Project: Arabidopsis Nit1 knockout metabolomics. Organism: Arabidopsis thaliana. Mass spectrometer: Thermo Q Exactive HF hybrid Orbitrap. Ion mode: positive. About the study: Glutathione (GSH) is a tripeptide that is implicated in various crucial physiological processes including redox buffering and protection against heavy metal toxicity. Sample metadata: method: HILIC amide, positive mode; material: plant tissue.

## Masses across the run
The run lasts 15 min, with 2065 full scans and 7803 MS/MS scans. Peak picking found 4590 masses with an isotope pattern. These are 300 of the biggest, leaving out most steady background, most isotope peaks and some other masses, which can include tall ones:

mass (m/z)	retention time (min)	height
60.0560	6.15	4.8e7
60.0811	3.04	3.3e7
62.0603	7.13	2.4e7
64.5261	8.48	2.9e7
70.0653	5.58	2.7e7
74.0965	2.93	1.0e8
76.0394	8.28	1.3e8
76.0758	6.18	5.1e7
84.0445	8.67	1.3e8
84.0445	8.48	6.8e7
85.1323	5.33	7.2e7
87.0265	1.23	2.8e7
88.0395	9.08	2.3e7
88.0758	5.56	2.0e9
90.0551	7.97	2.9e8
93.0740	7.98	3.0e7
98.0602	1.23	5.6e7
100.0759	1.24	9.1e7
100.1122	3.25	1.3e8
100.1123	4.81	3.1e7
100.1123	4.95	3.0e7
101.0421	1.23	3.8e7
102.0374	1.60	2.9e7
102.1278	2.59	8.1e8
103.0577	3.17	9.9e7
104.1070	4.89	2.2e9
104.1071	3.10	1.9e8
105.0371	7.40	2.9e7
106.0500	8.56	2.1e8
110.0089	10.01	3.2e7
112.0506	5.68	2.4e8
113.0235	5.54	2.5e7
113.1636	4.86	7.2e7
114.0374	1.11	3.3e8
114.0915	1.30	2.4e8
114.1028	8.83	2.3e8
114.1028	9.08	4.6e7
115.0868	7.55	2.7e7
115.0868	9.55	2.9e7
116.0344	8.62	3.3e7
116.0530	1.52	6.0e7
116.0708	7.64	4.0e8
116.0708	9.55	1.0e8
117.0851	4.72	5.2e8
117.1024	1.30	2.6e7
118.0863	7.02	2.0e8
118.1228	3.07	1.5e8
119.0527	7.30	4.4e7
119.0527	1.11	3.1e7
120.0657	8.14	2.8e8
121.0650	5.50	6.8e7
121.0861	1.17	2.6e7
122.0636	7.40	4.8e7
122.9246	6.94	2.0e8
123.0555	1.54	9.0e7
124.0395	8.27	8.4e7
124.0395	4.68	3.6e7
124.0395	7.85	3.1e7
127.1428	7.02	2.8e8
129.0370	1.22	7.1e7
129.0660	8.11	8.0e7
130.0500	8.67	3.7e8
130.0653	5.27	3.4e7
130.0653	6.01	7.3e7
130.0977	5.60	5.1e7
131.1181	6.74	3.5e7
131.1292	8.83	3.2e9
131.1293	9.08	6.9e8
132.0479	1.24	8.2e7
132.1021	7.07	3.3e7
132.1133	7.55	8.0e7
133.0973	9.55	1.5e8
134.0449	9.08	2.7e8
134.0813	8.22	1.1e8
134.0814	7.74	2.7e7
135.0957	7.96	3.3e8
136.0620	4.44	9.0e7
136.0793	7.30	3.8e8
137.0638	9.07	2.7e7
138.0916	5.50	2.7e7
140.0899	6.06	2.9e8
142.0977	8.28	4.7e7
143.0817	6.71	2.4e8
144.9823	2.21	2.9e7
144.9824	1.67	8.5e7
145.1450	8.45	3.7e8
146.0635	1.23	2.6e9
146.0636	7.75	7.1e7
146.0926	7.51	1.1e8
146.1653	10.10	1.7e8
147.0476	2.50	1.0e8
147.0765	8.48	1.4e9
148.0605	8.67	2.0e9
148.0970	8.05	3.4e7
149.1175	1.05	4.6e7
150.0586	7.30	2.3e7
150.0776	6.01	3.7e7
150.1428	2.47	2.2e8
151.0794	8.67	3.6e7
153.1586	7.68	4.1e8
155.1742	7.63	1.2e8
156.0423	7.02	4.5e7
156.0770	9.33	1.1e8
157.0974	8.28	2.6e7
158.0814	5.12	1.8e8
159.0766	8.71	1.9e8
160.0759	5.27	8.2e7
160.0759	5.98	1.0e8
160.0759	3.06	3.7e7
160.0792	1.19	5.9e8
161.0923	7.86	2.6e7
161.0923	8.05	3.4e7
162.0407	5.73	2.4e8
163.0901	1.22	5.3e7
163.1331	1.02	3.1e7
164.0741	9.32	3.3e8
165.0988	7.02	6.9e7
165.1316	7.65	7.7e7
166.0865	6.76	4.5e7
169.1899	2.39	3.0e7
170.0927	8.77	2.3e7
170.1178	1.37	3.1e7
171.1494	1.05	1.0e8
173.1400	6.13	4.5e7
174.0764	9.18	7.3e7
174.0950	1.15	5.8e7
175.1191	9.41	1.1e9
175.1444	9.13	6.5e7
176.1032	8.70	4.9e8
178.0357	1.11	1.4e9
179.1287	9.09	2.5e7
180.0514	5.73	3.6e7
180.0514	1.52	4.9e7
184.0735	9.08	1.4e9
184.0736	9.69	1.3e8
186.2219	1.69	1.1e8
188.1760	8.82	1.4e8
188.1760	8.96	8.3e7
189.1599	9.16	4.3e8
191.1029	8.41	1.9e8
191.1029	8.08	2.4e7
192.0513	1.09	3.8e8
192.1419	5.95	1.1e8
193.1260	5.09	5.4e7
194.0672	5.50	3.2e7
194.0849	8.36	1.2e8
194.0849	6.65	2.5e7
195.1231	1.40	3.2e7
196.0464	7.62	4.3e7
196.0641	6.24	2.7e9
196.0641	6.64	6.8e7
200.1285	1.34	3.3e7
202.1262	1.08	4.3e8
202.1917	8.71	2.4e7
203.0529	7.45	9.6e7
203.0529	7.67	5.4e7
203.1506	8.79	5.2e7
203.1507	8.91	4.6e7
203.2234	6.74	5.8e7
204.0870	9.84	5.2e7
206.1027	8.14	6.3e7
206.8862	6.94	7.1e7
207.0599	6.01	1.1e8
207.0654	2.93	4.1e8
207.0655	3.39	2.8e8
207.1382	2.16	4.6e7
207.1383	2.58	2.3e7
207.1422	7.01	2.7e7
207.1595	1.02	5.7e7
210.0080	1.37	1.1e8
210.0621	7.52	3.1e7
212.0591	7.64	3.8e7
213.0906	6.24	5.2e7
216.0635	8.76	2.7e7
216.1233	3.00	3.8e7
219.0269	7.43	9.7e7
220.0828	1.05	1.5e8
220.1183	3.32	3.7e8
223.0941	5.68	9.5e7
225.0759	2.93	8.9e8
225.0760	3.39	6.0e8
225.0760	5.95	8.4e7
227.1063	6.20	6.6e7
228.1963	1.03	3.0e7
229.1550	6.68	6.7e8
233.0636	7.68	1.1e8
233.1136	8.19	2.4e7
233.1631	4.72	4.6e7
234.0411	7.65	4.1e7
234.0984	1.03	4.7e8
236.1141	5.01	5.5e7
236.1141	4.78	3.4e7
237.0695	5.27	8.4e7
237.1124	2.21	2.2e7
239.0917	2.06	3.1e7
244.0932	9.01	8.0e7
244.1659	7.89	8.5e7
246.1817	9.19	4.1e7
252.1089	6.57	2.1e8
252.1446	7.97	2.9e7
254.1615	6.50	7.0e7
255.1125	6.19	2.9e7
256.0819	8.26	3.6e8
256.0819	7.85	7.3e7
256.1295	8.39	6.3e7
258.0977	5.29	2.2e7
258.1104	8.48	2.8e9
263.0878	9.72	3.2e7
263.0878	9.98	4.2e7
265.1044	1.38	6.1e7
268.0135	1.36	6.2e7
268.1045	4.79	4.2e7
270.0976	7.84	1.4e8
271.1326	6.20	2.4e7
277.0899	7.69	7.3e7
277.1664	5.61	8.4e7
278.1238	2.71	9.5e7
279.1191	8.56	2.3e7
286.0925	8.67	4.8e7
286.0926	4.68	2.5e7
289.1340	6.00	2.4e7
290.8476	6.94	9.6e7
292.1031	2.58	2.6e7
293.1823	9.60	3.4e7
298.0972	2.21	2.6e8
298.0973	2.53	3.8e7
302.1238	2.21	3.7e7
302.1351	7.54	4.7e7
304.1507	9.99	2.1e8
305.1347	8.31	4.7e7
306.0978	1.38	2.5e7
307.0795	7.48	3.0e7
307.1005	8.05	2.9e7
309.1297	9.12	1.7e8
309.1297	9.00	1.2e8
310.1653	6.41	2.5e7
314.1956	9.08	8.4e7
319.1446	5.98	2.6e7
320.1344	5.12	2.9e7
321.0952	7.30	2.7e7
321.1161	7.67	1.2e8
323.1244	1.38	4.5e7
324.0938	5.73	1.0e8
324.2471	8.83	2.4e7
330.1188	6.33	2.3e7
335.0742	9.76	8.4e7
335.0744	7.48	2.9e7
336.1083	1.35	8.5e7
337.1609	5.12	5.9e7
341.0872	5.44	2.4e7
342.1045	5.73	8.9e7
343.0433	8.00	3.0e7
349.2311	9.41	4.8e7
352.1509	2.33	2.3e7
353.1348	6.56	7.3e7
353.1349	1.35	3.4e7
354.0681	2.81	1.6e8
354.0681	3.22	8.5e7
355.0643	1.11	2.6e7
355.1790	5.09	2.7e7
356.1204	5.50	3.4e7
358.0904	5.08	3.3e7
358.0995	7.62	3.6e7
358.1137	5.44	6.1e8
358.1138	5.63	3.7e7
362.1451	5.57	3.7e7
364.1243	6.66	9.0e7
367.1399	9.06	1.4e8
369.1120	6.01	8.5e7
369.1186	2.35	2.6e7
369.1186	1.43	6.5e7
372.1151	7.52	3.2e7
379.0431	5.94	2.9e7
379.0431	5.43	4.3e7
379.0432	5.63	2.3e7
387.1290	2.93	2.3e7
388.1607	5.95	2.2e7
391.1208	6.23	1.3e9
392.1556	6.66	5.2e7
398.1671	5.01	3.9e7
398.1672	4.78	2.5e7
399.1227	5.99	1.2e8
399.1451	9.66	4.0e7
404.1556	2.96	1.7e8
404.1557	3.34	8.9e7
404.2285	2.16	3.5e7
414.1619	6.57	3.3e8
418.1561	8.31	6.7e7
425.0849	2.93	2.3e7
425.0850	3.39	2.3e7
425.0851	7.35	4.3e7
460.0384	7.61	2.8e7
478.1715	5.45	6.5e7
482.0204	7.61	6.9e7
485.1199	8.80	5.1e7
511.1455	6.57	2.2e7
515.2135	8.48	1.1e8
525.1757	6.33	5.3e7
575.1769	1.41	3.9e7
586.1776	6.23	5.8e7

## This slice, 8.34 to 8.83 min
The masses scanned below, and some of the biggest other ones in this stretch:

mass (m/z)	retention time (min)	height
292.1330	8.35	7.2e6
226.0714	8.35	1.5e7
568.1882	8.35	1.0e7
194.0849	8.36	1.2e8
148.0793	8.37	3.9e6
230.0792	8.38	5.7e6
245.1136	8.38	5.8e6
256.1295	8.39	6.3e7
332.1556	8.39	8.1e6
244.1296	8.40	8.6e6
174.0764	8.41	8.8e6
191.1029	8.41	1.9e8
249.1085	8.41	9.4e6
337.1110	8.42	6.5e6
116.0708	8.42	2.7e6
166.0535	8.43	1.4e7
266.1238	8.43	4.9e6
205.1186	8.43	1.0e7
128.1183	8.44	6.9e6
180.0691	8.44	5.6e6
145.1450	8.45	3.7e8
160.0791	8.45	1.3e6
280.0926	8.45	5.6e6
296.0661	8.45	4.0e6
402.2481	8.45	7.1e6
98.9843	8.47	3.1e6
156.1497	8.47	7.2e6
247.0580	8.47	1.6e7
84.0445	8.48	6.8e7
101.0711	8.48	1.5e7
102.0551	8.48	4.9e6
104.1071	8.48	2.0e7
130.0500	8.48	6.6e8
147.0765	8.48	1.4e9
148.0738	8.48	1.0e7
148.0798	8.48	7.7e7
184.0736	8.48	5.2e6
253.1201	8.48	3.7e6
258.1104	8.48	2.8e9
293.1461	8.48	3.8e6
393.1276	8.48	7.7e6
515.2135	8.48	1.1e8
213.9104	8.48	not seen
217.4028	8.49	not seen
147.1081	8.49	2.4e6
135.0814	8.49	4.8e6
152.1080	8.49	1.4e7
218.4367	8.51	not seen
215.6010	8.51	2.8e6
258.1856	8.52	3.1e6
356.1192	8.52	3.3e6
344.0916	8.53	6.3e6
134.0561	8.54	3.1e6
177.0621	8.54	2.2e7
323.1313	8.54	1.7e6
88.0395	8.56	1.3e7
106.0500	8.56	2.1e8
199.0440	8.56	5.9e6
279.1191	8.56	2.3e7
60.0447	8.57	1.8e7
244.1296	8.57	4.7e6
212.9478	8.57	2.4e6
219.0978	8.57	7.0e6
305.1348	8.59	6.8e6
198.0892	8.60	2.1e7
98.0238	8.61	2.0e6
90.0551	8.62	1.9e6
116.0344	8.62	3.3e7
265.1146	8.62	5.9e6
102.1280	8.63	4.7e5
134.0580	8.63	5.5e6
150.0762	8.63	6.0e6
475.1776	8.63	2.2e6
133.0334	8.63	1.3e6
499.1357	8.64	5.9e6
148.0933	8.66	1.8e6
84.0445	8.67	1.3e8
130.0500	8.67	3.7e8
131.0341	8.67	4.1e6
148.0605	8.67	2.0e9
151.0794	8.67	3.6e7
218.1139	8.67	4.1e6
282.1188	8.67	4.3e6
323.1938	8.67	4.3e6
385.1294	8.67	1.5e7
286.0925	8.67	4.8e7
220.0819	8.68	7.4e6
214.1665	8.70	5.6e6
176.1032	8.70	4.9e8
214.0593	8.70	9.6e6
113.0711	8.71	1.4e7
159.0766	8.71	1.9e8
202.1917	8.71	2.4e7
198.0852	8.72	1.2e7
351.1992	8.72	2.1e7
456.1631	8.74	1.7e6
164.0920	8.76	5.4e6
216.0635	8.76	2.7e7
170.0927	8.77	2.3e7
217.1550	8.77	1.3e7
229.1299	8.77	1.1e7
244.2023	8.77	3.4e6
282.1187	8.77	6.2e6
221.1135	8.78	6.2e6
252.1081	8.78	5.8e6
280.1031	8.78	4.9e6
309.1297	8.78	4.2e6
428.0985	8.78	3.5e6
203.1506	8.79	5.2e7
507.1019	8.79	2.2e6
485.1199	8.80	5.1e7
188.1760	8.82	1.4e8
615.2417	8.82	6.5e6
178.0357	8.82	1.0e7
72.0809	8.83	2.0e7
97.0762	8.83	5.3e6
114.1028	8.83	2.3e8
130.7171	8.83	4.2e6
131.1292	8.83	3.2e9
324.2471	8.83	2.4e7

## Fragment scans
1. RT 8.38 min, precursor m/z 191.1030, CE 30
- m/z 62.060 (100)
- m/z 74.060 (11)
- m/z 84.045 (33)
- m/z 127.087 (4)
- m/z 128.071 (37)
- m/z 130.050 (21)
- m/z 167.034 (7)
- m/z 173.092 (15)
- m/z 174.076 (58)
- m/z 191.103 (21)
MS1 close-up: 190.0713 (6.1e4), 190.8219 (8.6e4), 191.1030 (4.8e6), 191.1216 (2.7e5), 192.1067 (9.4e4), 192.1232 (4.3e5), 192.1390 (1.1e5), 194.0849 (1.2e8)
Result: [M+H]+ of C7H14N2O4; best candidate, uncertain: n5-(2-hydroxyethyl)-l-glutamine, NC(CCC(=O)NCCO)C(=O)O. Estimated probability 0.65.
Fragment ions: 191.103 precursor; 174.076 C7H12NO4+; 173.092 C7H13N2O3+; 130.050 C5H8NO3+; 128.071 C6H10NO2+; 84.045 C4H6NO+; 74.060 C3H8NO+; 62.060 C2H8NO+
Ranked candidates for C7H14N2O4 [M+H]+: 0.65 n5-(2-hydroxyethyl)-l-glutamine, NC(CCC(=O)NCCO)C(=O)O; 0.12 2-amino-5-(2-aminoethoxy)-5-oxopentanoic acid, NCCOC(=O)CCC(N)C(=O)O; 0.23 not listed

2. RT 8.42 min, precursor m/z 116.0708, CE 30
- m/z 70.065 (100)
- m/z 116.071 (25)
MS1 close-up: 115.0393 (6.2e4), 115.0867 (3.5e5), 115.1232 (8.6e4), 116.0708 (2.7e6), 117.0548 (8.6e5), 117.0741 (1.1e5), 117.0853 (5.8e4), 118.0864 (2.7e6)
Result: Ion C5H10NO2+, likely [M+H]+ of C5H9NO2; structure open. A better scan would help confirm this. Estimated probability 0.73.
Fragment ions: 116.071 precursor; 70.065 C4H8N+
Ranked candidates for C5H9NO2 [M+H]+: 0.32 Proline, O=C(O)C1CCCN1; 0.68 not listed

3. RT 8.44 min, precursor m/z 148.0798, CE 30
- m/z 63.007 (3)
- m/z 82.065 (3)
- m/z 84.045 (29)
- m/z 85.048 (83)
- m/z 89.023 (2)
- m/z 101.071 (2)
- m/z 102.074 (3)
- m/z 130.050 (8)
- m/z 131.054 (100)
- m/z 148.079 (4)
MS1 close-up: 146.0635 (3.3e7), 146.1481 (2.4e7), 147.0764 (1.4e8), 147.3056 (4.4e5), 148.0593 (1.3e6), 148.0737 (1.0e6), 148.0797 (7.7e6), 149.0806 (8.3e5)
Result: Neutral losses: NH3 to 131.054.

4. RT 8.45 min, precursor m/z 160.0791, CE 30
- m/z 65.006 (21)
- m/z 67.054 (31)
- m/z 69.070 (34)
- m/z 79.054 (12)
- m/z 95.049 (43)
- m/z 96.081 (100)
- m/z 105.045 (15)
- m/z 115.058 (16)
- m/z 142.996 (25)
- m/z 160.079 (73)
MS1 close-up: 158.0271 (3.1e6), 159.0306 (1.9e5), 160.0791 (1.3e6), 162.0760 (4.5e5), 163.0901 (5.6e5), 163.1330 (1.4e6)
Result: [M+H]+ of C7H13NOS; best candidate, uncertain: 6-methylsulfinylhexanenitrile, C[S+]([O-])CCCCCC#N. Estimated probability 0.51.
Fragment ions: 160.079 precursor; 115.058 C6H11S+; 96.081 C6H10N+; 95.049 C6H7O+; 79.054 C6H7+; 69.070 C5H9+; 67.054 C5H7+; 65.006 CH5OS+
Ranked candidates for C7H13NOS [M+H]+: 0.51 6-methylsulfinylhexanenitrile, C[S+]([O-])CCCCCC#N; 0.07 6-(methylthio)hexanenitrile oxide, CSCCCCCC#[N+][O-]; 0.42 not listed

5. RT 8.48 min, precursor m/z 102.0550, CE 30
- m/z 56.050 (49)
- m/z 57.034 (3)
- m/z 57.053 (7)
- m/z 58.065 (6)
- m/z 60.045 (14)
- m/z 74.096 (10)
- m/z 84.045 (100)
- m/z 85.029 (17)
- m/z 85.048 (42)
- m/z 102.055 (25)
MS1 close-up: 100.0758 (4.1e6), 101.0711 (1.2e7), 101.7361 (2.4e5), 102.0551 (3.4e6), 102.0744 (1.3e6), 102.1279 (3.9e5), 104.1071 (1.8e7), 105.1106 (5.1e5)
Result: Ion C4H8NO2+, likely [M+H]+ of C4H7NO2; structure open. Estimated probability 0.76.
Fragment ions: 102.055 precursor; 85.029 C4H5O2+; 84.045 C4H6NO+; 60.045 C2H6NO+; 58.065 C3H8N+; 56.050 C3H6N+

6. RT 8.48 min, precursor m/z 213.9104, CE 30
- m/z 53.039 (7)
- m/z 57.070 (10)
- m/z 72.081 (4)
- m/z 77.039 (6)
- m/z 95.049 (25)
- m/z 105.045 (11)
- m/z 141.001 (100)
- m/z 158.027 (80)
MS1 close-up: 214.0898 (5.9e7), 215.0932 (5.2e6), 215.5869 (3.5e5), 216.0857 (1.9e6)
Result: Unknown.

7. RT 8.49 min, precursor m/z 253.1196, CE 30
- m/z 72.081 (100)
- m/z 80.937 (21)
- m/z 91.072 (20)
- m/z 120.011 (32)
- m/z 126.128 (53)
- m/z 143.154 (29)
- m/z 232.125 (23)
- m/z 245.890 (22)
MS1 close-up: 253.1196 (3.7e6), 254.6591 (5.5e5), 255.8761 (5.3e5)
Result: Small ions: 126.128 C8H16N+, 72.081 C4H10N+.

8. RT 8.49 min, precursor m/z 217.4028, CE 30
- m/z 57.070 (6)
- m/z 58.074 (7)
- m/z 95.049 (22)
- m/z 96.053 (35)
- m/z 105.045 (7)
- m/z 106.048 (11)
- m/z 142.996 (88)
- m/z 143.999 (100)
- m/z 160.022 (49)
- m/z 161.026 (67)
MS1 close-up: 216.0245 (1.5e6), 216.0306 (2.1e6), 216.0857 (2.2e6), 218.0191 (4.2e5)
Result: No annotation.

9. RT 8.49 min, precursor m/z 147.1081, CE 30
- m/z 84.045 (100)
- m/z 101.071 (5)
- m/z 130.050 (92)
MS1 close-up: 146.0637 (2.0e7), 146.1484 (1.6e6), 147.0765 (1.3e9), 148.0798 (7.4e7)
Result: Unknown. The spectrum may be mixed.

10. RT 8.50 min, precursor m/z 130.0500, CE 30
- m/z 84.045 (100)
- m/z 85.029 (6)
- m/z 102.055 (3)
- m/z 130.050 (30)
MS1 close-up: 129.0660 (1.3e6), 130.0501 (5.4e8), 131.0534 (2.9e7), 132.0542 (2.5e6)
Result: The ion is C5H8NO3+. Estimated probability 1.00.
Fragment ions: 130.050 precursor; 85.029 C4H5O2+; 84.045 C4H6NO+

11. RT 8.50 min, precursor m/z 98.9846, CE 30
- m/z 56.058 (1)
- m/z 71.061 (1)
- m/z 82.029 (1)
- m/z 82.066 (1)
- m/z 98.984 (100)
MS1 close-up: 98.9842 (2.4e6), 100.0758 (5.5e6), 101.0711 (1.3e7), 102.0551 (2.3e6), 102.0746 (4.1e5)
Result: The ion is H4O4P+. Possibly formed in the source.

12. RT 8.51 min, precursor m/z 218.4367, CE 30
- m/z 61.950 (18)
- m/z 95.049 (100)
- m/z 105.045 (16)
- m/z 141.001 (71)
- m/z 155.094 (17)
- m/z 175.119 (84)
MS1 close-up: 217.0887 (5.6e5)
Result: Unassigned.

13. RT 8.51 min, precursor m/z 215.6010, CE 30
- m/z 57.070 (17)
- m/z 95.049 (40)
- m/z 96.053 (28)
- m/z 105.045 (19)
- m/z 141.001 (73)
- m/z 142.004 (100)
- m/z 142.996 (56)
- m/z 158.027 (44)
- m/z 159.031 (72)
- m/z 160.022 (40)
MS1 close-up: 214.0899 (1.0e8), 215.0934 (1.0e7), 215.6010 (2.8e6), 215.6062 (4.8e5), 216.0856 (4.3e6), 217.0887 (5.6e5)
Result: Unknown. The spectrum may be mixed.

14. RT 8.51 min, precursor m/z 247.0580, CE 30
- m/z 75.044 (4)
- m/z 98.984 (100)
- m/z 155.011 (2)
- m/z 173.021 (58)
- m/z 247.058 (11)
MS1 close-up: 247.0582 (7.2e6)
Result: [M+H]+ of C6H15O8P, probably glycero-3-phospho-(1'-glycerol), O=P(O)(OCC(O)CO)OCC(O)CO. Estimated probability 0.72.
Fragment ions: 247.058 precursor; 173.021 C3H10O6P+; 98.984 H4O4P+; 75.044 C3H7O2+
Ranked candidates for C6H15O8P [M+H]+: 0.72 glycero-3-phospho-(1'-glycerol), O=P(O)(OCC(O)CO)OCC(O)CO; 0.04 O=P(O)(OCC(O)CO)OC(CO)CO; 0.24 not listed

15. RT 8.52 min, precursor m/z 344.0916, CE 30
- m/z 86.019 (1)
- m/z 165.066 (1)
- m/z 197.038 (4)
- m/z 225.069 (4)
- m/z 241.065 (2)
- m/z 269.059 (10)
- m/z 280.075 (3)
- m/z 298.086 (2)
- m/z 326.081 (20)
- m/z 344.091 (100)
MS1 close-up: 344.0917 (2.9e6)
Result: Ion C13H18N3O6S+, likely [M+H]+ of C13H17N3O6S; structure open. Estimated probability 0.72.
Fragment ions: 344.091 precursor; 326.081 C13H16N3O5S+; 298.086 C12H16N3O4S+; 280.075 C12H14N3O3S+; 269.059 C11H13N2O4S+; 241.065 C10H13N2O3S+; 225.069 C10H13N2O2S+; 197.038 C8H9N2O2S+; 165.066 C8H9N2O2+

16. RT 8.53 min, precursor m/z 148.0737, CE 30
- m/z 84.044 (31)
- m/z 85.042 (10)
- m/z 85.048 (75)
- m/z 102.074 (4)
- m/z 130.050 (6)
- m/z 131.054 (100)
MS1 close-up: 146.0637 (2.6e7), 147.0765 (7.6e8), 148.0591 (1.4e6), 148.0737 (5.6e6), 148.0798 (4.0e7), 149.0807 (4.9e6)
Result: Small ions: 84.044 C4H6NO+. Possible markers: 84.044 (glutamate or glutamine fragment). The spectrum may be mixed.

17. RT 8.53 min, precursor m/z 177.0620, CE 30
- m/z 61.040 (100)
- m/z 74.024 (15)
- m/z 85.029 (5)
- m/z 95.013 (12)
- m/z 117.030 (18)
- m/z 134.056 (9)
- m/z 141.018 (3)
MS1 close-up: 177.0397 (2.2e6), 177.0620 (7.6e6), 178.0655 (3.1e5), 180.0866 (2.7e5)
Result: C4H8N4O4, seen as [M+H]+. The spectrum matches Allantoic acid, NC(=O)NC(NC(N)=O)C(=O)O (MSI level 2).
Fragment ions: 134.056 C3H8N3O3+; 117.030 C3H5N2O3+; 74.024 C2H4NO2+

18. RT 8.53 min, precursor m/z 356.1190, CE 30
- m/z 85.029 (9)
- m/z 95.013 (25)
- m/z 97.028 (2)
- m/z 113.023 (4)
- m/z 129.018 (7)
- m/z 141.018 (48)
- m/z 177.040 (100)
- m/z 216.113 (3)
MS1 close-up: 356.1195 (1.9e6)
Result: Tentatively ascorbyl glucoside, O=C1OC(C(O)CO)C(O)=C1OC1OC(CO)C(O)C(O)C1O or a related isomer (C12H18O11, [M+NH4]+). Estimated probability 0.68.
Fragment ions: 177.040 C6H9O6+; 141.018 C6H5O4+; 129.018 C5H5O4+; 113.023 C5H5O3+; 95.013 C5H3O2+; 85.029 C4H5O2+

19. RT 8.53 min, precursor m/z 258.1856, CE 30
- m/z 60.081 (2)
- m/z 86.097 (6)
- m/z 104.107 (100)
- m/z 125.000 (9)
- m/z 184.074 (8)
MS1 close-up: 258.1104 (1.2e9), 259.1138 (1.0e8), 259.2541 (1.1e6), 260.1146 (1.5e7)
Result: Tentative formulas, best first: C17H24NO+, score 0.88. Assuming C17H24NO+: fragment formulas: 104.107 C5H14NO+, 86.097 C5H12N+. The spectrum may be mixed.

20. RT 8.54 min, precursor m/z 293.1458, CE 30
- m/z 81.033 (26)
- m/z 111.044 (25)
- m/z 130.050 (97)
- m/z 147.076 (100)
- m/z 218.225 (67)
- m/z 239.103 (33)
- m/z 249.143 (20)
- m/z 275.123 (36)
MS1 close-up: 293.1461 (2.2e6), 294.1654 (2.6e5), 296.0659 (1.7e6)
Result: The ion is C10H21N4O6+. A better scan would help confirm this. Estimated probability 0.94.
Fragment ions: 147.076 C5H11N2O3+; 130.050 C5H8NO3+; 111.044 C6H7O2+; 81.033 C5H5O+

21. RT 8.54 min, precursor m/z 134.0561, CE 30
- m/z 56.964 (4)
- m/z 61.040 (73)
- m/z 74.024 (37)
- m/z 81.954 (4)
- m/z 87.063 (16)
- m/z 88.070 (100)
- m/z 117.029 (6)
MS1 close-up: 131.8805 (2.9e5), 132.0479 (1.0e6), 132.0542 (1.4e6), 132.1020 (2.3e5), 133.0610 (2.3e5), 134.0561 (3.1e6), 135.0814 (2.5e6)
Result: The ion is C3H8N3O3+.

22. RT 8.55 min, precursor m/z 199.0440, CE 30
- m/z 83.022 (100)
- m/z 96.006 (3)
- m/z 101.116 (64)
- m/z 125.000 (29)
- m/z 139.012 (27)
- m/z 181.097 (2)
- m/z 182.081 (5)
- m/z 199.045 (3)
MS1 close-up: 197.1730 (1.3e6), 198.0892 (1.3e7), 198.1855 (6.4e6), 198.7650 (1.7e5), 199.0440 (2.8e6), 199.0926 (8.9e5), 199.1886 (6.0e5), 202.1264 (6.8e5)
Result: Elutes with scan 17, and together they fit one molecule, C4H8N4O4, as [M+H]+ there and [M+Na]+ here. [M+Na]+ of C4H8N4O4, probably Allantoic acid, NC(=O)NC(NC(N)=O)C(=O)O. Estimated probability 0.87.
Fragment ions: 199.045 precursor; 139.012 C3H4N2NaO3+
Ranked candidates for C4H8N4O4 [M+Na]+: 0.87 Allantoic acid, NC(=O)NC(NC(N)=O)C(=O)O; 0.13 not listed

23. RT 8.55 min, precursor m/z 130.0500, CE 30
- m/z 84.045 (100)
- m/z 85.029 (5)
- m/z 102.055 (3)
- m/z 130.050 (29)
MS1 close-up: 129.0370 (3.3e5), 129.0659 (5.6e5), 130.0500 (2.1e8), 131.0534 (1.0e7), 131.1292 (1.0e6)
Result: The ion is C5H8NO3+. Estimated probability 1.00.
Fragment ions: 130.050 precursor; 85.029 C4H5O2+; 84.045 C4H6NO+

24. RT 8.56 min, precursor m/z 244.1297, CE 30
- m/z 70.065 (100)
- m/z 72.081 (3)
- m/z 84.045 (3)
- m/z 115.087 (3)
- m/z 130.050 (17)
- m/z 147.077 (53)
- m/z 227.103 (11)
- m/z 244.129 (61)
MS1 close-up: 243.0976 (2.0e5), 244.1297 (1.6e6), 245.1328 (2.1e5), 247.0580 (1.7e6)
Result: [M+H]+ of C10H17N3O4; probably Pro-Gln, NC(=O)CCC(NC(=O)C1CCCN1)C(=O)O or a near isomer. Estimated probability 0.84.
Fragment ions: 244.129 precursor; 227.103 C10H15N2O4+; 147.077 C5H11N2O3+; 130.050 C5H8NO3+; 70.065 C4H8N+

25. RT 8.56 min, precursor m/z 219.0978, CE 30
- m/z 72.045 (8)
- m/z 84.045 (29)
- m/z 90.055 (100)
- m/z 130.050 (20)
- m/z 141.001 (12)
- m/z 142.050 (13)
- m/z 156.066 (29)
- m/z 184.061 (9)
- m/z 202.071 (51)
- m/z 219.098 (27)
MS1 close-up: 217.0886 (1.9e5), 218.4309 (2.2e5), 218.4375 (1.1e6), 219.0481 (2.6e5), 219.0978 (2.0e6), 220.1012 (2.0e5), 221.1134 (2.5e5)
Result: [M+H]+ of C8H14N2O5, probably gamma-glutamyl-beta-alanine, NC(CCC(=O)NCCC(=O)O)C(=O)O. Estimated probability 0.78.
Fragment ions: 219.098 precursor; 202.071 C8H12NO5+; 184.061 C8H10NO4+; 156.066 C7H10NO3+; 142.050 C6H8NO3+; 130.050 C5H8NO3+; 90.055 C3H8NO2+; 84.045 C4H6NO+; 72.045 C3H6NO+
Ranked candidates for C8H14N2O5 [M+H]+: 0.78 gamma-glutamyl-beta-alanine, NC(CCC(=O)NCCC(=O)O)C(=O)O; 0.04 CC(NC(=O)CCC(N)C(=O)O)C(=O)O; 0.18 not listed

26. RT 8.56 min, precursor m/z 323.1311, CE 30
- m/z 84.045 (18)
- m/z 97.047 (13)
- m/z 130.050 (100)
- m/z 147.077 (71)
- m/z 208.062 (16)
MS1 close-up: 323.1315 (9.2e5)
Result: Small ions: 130.050 C5H8NO3+, 84.045 C4H6NO+. Possible markers: 84.045 (glutamate or glutamine fragment).

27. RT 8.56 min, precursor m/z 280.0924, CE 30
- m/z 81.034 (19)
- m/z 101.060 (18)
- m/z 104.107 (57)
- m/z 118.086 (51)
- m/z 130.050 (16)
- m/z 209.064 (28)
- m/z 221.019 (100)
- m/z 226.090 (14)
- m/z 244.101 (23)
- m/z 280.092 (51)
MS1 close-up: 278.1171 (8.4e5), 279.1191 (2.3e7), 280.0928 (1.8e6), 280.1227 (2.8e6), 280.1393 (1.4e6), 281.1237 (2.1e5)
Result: Tentatively Glycero-3-phosphocholine, C[N+](C)(C)CCOP(=O)([O-])OCC(O)CO or a related isomer (C8H20NO6P, [M+Na]+). Estimated probability 0.69. The spectrum may be mixed.
Fragment ions: 280.092 precursor; 221.019 C5H11NaO6P+; 130.050 C5H8NO3+; 118.086 C5H12NO2+; 104.107 C5H14NO+; 101.060 C5H9O2+; 81.034 C5H5O+
Ranked candidates for C8H20NO6P [M+Na]+: 0.25 Glycero-3-phosphocholine, C[N+](C)(C)CCOP(=O)([O-])OCC(O)CO; 0.03 beta-glycerylphosphocholine, C[N+](C)(C)CCOP(=O)([O-])OC(CO)CO; 0.72 not listed

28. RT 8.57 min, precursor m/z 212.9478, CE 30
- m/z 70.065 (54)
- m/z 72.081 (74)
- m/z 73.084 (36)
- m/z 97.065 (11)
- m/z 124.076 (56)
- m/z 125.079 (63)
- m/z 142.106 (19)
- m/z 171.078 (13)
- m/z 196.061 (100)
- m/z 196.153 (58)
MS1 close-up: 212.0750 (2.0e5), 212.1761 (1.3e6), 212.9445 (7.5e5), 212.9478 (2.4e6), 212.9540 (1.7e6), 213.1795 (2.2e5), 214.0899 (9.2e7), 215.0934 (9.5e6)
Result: No confident match or formula. The spectrum may be mixed.

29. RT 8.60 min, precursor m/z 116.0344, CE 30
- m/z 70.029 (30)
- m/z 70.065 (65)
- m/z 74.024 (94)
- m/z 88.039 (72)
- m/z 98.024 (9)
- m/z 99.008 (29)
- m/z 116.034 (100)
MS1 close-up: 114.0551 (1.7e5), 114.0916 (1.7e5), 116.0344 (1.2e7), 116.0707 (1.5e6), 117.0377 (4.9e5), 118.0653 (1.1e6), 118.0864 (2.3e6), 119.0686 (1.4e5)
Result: The ion is C4H6NO3+. Estimated probability 1.00. Class: Carboxylic acids and derivatives.
Fragment ions: 116.034 precursor; 99.008 C4H3O3+; 98.024 C4H4NO2+; 88.039 C3H6NO2+; 74.024 C2H4NO2+; 70.029 C3H4NO+

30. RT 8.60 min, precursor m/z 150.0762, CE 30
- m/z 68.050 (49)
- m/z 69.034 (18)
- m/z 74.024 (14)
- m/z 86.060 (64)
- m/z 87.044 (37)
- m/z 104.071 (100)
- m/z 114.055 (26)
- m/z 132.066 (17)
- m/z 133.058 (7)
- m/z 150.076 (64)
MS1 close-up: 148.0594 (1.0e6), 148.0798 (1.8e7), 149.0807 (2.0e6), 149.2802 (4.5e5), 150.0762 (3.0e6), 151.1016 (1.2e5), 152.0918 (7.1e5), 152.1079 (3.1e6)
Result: [M+H]+ of C5H11NO4; best candidate, uncertain: NC(CC(O)CO)C(=O)O. Estimated probability 0.66. Class: Carboxylic acids and derivatives.
Fragment ions: 150.076 precursor; 132.066 C5H10NO3+; 114.055 C5H8NO2+; 104.071 C4H10NO2+; 87.044 C4H7O2+; 86.060 C4H8NO+; 74.024 C2H4NO2+; 69.034 C4H5O+; 68.050 C4H6N+
Ranked candidates for C5H11NO4 [M+H]+: 0.66 NC(CC(O)CO)C(=O)O; 0.06 2-amino-4,4-dihydroxy-3-methylbutanoic acid, CC(C(O)O)C(N)C(=O)O; 0.28 not listed

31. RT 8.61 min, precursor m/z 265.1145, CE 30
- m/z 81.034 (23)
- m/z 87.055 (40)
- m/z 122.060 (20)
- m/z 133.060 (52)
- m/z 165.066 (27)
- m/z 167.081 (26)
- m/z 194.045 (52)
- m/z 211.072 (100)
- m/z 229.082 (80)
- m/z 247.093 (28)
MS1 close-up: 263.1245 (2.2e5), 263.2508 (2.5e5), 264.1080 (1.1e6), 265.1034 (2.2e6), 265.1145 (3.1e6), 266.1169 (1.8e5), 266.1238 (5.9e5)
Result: Ion formula probably C8H17N4O6+. A better scan would help confirm this. Some main peaks are unassigned, so the spectrum may be mixed.

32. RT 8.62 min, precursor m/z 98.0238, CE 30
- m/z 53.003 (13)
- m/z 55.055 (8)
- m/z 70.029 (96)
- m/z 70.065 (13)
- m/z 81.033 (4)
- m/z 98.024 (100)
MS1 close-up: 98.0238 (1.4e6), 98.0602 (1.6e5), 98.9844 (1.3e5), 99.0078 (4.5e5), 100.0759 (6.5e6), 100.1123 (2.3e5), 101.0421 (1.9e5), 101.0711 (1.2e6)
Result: Ion C4H4NO2+, likely [M+H]+ of C4H3NO2; structure open. Estimated probability 0.87.
Fragment ions: 98.024 precursor; 70.029 C3H4NO+; 53.003 C3HO+
Ranked candidates for C4H3NO2 [M+H]+: 0.39 Maleimide, O=C1C=CC(=O)N1; 0.09 5-iminofuran-2-one, N=C1C=CC(=O)O1; 0.07 3-iminocyclobutane-1,2-dione, N=C1CC(=O)C1=O; 0.06 1H-pyrrole-2,3-dione, O=C1C=CNC1=O; 0.03 3-iminofuran-2-one, N=C1C=COC1=O; 0.36 not listed

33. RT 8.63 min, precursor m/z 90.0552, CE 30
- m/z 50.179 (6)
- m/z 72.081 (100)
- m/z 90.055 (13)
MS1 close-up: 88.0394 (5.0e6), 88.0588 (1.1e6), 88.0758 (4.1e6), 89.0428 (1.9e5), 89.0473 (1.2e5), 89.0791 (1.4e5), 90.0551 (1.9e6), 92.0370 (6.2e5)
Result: The ion is C3H8NO2+. A better scan would help confirm this. Some main peaks are unassigned, so the spectrum may be mixed.

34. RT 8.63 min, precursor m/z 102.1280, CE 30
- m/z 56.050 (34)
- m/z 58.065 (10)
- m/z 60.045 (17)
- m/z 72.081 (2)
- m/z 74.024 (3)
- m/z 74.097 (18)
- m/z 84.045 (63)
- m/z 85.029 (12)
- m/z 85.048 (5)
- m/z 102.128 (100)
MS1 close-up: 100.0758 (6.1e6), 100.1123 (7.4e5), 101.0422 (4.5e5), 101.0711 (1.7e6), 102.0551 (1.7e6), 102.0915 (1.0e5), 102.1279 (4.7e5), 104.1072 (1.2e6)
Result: The ion is C6H16N+. A better scan would help confirm this. The spectrum may be mixed.

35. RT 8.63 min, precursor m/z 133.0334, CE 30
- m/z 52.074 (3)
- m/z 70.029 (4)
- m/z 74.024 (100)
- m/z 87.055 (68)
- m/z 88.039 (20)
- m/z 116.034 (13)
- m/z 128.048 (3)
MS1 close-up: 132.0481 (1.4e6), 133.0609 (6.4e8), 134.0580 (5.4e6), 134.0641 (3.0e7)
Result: Not annotated. The spectrum may be mixed.

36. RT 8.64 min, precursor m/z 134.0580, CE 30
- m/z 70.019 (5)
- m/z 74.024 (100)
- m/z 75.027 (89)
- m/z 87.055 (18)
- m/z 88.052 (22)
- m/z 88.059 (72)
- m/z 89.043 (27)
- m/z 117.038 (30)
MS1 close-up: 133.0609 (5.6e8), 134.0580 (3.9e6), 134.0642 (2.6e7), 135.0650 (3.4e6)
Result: Small ions: 87.055 C3H7N2O+, 74.024 C2H4NO2+. The spectrum may be mixed.

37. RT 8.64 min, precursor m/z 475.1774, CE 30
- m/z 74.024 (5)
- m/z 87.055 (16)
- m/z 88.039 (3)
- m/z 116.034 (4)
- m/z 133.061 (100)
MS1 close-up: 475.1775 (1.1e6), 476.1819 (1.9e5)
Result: Tentative formulas, best first: C16H31N2O14+, score 0.68; C29H23N4O3+, score 0.24. Assuming C16H31N2O14+: peaks explained: 133.061 C4H9N2O3+, 87.055 C3H7N2O+, 74.024 C2H4NO2+.

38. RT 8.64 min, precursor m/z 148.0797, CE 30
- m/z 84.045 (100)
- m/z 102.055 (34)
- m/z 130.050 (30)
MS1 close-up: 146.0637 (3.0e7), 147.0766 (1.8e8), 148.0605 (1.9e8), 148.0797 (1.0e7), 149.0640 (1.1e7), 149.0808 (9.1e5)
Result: No annotation. The spectrum may be mixed.

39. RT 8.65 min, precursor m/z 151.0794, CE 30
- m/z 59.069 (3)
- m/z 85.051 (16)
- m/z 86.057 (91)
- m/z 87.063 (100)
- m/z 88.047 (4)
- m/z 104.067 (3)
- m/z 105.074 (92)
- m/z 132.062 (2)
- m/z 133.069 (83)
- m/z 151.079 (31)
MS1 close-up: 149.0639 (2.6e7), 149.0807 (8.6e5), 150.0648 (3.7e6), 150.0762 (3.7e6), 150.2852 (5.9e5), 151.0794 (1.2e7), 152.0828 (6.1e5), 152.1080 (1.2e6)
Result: Neutral losses: H2O to 133.069, CH2O2 to 105.074, CH2O2 + H2O to 87.063.

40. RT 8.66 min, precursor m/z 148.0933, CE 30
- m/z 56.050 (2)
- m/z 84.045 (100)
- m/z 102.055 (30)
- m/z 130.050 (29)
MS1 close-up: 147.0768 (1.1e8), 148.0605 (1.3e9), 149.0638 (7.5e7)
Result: No annotation. The spectrum may be mixed.

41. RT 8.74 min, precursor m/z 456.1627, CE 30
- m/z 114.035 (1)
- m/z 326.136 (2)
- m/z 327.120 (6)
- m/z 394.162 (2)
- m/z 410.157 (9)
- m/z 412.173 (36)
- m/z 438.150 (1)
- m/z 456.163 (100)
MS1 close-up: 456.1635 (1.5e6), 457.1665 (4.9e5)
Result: The ion is C20H22N7O6+. Estimated probability 0.93. Class: Pteridines and derivatives.
Fragment ions: 456.163 precursor; 412.173 C19H22N7O4+; 410.157 C19H20N7O4+; 394.162 C19H20N7O3+; 327.120 C15H15N6O3+

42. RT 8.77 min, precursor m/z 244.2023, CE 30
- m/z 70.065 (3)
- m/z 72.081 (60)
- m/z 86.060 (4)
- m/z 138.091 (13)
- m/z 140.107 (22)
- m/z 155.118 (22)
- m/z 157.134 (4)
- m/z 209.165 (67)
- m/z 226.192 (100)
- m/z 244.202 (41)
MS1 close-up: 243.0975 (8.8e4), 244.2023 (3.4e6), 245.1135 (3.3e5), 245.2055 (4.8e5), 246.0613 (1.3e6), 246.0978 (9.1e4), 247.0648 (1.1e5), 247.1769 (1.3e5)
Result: Ion C12H26N3O2+, likely [M+H]+ of C12H25N3O2; structure open. Estimated probability 0.79.
Fragment ions: 244.202 precursor; 226.192 C12H24N3O+; 209.165 C12H21N2O+; 157.134 C8H17N2O+; 155.118 C8H15N2O+; 140.107 C8H14NO+; 72.081 C4H10N+

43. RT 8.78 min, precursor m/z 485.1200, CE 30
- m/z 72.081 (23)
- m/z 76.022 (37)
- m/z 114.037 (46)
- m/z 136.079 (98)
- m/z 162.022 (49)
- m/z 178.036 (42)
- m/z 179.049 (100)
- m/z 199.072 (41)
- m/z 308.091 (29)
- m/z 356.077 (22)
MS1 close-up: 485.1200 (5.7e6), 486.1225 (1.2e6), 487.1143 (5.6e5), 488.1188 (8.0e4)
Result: Tentatively Sulforaphane-glutathione, C[S+]([O-])CCCCN=C(S)SCC(NC(=O)CCC(N)C(=O)O)C(=O)NCC(=O)O or a related isomer (C16H28N4O7S3, [M+H]+). Estimated probability 0.68.
Fragment ions: 356.077 C11H22N3O4S3+; 308.091 C10H18N3O6S+; 199.072 C8H11N2O4+; 162.022 C5H8NO3S+; 136.079 C5H14NOS+; 114.037 C5H8NS+; 76.022 C2H6NS+; 72.081 C4H10N+

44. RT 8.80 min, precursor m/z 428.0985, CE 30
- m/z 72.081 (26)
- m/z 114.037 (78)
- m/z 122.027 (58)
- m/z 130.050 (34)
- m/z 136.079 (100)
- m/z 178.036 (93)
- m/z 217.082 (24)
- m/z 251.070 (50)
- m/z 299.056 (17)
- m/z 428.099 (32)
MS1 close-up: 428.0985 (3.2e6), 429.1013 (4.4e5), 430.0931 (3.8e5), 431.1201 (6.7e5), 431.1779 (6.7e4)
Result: Ion C14H26N3O6S3+, likely [M+H]+ of C14H25N3O6S3; structure open. Estimated probability 1.00. Class: Carboxylic acids and derivatives.
Fragment ions: 428.099 precursor; 299.056 C9H19N2O3S3+; 136.079 C5H14NOS+; 130.050 C5H8NO3+; 122.027 C3H8NO2S+; 114.037 C5H8NS+; 72.081 C4H10N+

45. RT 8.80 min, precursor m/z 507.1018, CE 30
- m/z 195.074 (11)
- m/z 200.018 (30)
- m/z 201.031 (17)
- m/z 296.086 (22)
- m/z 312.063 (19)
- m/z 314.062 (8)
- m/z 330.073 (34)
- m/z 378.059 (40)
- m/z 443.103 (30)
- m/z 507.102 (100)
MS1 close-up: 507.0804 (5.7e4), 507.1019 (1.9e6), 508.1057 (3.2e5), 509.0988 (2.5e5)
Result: Appears at about the same time as scan 43, and together they fit one molecule, C16H28N4O7S3, as [M+H]+ there and [M+Na]+ here. So this ion is probably C16H28N4NaO7S3+.
Fragment ions: 507.102 precursor; 443.103 C15H24N4NaO6S2+; 378.059 C11H21N3NaO4S3+; 330.073 C10H17N3NaO6S+
Ranked candidates for C16H28N4O7S3 [M+Na]+: 0.38 Sulforaphane-glutathione, C[S+]([O-])CCCCN=C(S)SCC(NC(=O)CCC(N)C(=O)O)C(=O)NCC(=O)O; 0.62 not listed

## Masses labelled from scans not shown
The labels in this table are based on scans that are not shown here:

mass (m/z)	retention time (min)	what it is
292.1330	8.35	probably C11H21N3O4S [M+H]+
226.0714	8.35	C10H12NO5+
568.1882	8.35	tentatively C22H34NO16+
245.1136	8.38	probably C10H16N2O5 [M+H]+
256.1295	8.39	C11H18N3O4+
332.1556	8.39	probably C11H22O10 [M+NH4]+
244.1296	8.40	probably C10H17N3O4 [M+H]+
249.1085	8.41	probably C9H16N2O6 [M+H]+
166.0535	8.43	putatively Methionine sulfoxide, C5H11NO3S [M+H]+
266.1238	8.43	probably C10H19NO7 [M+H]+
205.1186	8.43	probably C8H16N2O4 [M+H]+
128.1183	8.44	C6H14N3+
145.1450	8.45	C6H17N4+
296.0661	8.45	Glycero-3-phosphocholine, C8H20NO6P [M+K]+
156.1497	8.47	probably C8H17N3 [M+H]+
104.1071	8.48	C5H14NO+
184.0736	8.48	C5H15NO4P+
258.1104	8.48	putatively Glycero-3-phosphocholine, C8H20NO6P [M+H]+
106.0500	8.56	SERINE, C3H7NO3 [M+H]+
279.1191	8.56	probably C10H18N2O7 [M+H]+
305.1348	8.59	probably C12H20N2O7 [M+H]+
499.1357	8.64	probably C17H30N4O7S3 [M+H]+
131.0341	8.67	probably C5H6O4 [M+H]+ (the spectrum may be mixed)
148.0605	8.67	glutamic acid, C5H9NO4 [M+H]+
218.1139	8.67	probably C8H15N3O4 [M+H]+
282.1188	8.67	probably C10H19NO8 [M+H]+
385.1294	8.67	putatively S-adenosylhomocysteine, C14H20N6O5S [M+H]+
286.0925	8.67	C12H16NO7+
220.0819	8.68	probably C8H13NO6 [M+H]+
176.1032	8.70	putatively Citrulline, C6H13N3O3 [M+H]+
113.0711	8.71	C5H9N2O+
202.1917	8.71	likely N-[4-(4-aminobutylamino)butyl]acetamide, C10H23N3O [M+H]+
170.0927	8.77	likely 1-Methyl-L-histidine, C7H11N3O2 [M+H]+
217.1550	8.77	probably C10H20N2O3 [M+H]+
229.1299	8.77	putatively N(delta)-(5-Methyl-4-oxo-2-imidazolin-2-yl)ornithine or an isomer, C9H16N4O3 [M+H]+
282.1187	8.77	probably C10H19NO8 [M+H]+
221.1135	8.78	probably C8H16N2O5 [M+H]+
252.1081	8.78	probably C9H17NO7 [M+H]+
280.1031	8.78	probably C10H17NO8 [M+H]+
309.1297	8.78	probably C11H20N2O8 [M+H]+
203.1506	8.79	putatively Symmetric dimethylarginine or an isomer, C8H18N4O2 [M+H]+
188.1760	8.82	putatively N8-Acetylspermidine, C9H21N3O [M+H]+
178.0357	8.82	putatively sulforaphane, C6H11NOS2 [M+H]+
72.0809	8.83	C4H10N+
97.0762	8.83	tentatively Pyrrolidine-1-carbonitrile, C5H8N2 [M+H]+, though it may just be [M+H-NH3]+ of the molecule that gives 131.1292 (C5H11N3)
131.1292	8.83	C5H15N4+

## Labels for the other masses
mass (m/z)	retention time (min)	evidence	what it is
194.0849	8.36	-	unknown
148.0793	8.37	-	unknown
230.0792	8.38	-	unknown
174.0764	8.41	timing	probably [M+H-NH3]+ of the molecule that gives 191.1029 (tentatively n5-(2-hydroxyethyl)-l-glutamine)
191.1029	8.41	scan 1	tentatively n5-(2-hydroxyethyl)-l-glutamine, C7H14N2O4 [M+H]+
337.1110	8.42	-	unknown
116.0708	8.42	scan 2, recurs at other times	probably C5H9NO2 [M+H]+ (perhaps background, or a peak's tail)
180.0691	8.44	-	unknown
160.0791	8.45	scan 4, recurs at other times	tentatively 6-methylsulfinylhexanenitrile, C7H13NOS [M+H]+ (perhaps background, or a peak's tail)
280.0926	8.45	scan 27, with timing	probably [M+Na]+ of the molecule that gives 296.0661 (Glycero-3-phosphocholine)
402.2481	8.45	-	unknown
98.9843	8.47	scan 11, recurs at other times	probably H4O4P+ (perhaps background, or a peak's tail)
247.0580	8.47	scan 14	likely glycero-3-phospho-(1'-glycerol), C6H15O8P [M+H]+
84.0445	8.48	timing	probably an in-source fragment of the molecule that gives 130.0500 (C5H8NO3+)
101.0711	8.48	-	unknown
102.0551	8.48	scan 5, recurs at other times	probably C4H7NO2 [M+H]+ (perhaps background, or a peak's tail)
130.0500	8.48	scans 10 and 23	C5H8NO3+
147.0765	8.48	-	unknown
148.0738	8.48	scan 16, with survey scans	probably an isotope peak of 147.0765
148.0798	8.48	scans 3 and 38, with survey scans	probably an isotope peak of 147.0765
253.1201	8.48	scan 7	unknown
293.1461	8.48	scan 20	probably C10H21N4O6+
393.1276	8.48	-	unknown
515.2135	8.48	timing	probably [2M+H]+ of the molecule that gives 258.1104 (putatively Glycero-3-phosphocholine)
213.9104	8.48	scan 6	unknown
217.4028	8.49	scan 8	unknown
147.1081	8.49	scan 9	unknown
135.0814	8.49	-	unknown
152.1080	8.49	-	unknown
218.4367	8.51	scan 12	unknown
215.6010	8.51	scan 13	unknown
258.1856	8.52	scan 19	unknown
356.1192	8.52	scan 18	tentatively ascorbyl glucoside or an isomer, C12H18O11 [M+NH4]+
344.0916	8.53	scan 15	probably C13H17N3O6S [M+H]+
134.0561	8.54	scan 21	probably C3H8N3O3+
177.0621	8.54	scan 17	putatively Allantoic acid, C4H8N4O4 [M+H]+
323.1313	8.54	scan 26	unknown
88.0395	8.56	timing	probably [M+H-H2O]+ of the molecule that gives 106.0500 (SERINE)
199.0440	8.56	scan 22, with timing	probably [M+Na]+ of the molecule that gives 177.0621 (putatively Allantoic acid)
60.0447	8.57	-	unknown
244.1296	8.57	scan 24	likely Pro-Gln or an isomer, C10H17N3O4 [M+H]+
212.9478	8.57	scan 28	unknown
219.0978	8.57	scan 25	likely gamma-glutamyl-beta-alanine, C8H14N2O5 [M+H]+
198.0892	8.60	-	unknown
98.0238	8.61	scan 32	probably C4H3NO2 [M+H]+
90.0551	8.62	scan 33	probably C3H8NO2+ (the spectrum may be mixed)
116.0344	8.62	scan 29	C4H6NO3+
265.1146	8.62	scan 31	tentatively C8H17N4O6+ (the spectrum may be mixed)
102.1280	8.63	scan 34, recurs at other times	probably C6H16N+ (the spectrum may be mixed) (perhaps background, or a peak's tail)
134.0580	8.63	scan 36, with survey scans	probably an isotope peak of 133.0609
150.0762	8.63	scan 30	tentatively NC(CC(O)CO)C(=O)O, C5H11NO4 [M+H]+
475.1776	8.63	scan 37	unknown
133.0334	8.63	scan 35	unknown
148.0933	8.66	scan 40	unknown
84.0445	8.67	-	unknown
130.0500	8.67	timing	probably [M+H-H2O]+ of the molecule that gives 148.0605 (glutamic acid)
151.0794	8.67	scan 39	unknown
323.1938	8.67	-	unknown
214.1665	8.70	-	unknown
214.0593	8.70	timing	probably [M+K]+ of the molecule that gives 176.1032 (putatively Citrulline)
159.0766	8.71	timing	probably [M+H-NH3]+ of the molecule that gives 176.1032 (putatively Citrulline)
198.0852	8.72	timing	probably [M+Na]+ of the molecule that gives 176.1032 (putatively Citrulline)
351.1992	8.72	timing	probably [2M+H]+ of the molecule that gives 176.1032 (putatively Citrulline)
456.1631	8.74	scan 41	C20H22N7O6+
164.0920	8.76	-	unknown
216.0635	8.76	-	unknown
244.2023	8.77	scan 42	probably C12H25N3O2 [M+H]+
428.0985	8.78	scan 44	probably C14H25N3O6S3 [M+H]+
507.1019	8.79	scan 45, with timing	probably [M+Na]+ of the molecule that gives 485.1199 (tentatively Sulforaphane-glutathione or an isomer)
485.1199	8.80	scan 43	tentatively Sulforaphane-glutathione or an isomer, C16H28N4O7S3 [M+H]+
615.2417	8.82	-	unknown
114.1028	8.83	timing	probably [M+NH4]+ of the molecule that gives 97.0762 (tentatively Pyrrolidine-1-carbonitrile)
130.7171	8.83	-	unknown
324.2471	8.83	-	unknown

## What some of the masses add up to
- At 8.41 min, 2 masses probably come from one molecule, tentatively n5-(2-hydroxyethyl)-l-glutamine (C7H14N2O4): 191.1029 [M+H]+ and 174.0764 [M+H-NH3]+.
- At 8.45 min, 2 masses probably come from one molecule, Glycero-3-phosphocholine (C8H20NO6P): 296.0661 [M+K]+ and 280.0926 [M+Na]+.
- At 8.48 min, 2 masses probably come from one molecule, putatively Glycero-3-phosphocholine (C8H20NO6P): 258.1104 [M+H]+ and 515.2135 [2M+H]+.
- At 8.54 min, 2 masses probably come from one molecule, putatively Allantoic acid (C4H8N4O4): 177.0621 [M+H]+ and 199.0440 [M+Na]+.
- At 8.56 min, 2 masses probably come from one molecule, SERINE (C3H7NO3): 106.0500 [M+H]+ and 88.0395 [M+H-H2O]+.
- At 8.67 min, 2 masses probably come from one molecule, glutamic acid (C5H9NO4): 148.0605 [M+H]+ and 130.0500 [M+H-H2O]+.
- At 8.70 min, 5 masses probably come from one molecule, putatively Citrulline (C6H13N3O3): 176.1032 [M+H]+, 198.0852 [M+Na]+, 214.0593 [M+K]+, 351.1992 [2M+H]+ and 159.0766 [M+H-NH3]+.
- At 8.80 min, 2 masses probably come from one molecule, tentatively Sulforaphane-glutathione or an isomer (C16H28N4O7S3): 485.1199 [M+H]+ and 507.1019 [M+Na]+.
- At 8.83 min, 2 masses probably come from one molecule, tentatively Pyrrolidine-1-carbonitrile (C5H8N2): 97.0762 [M+H]+ and 114.1028 [M+NH4]+.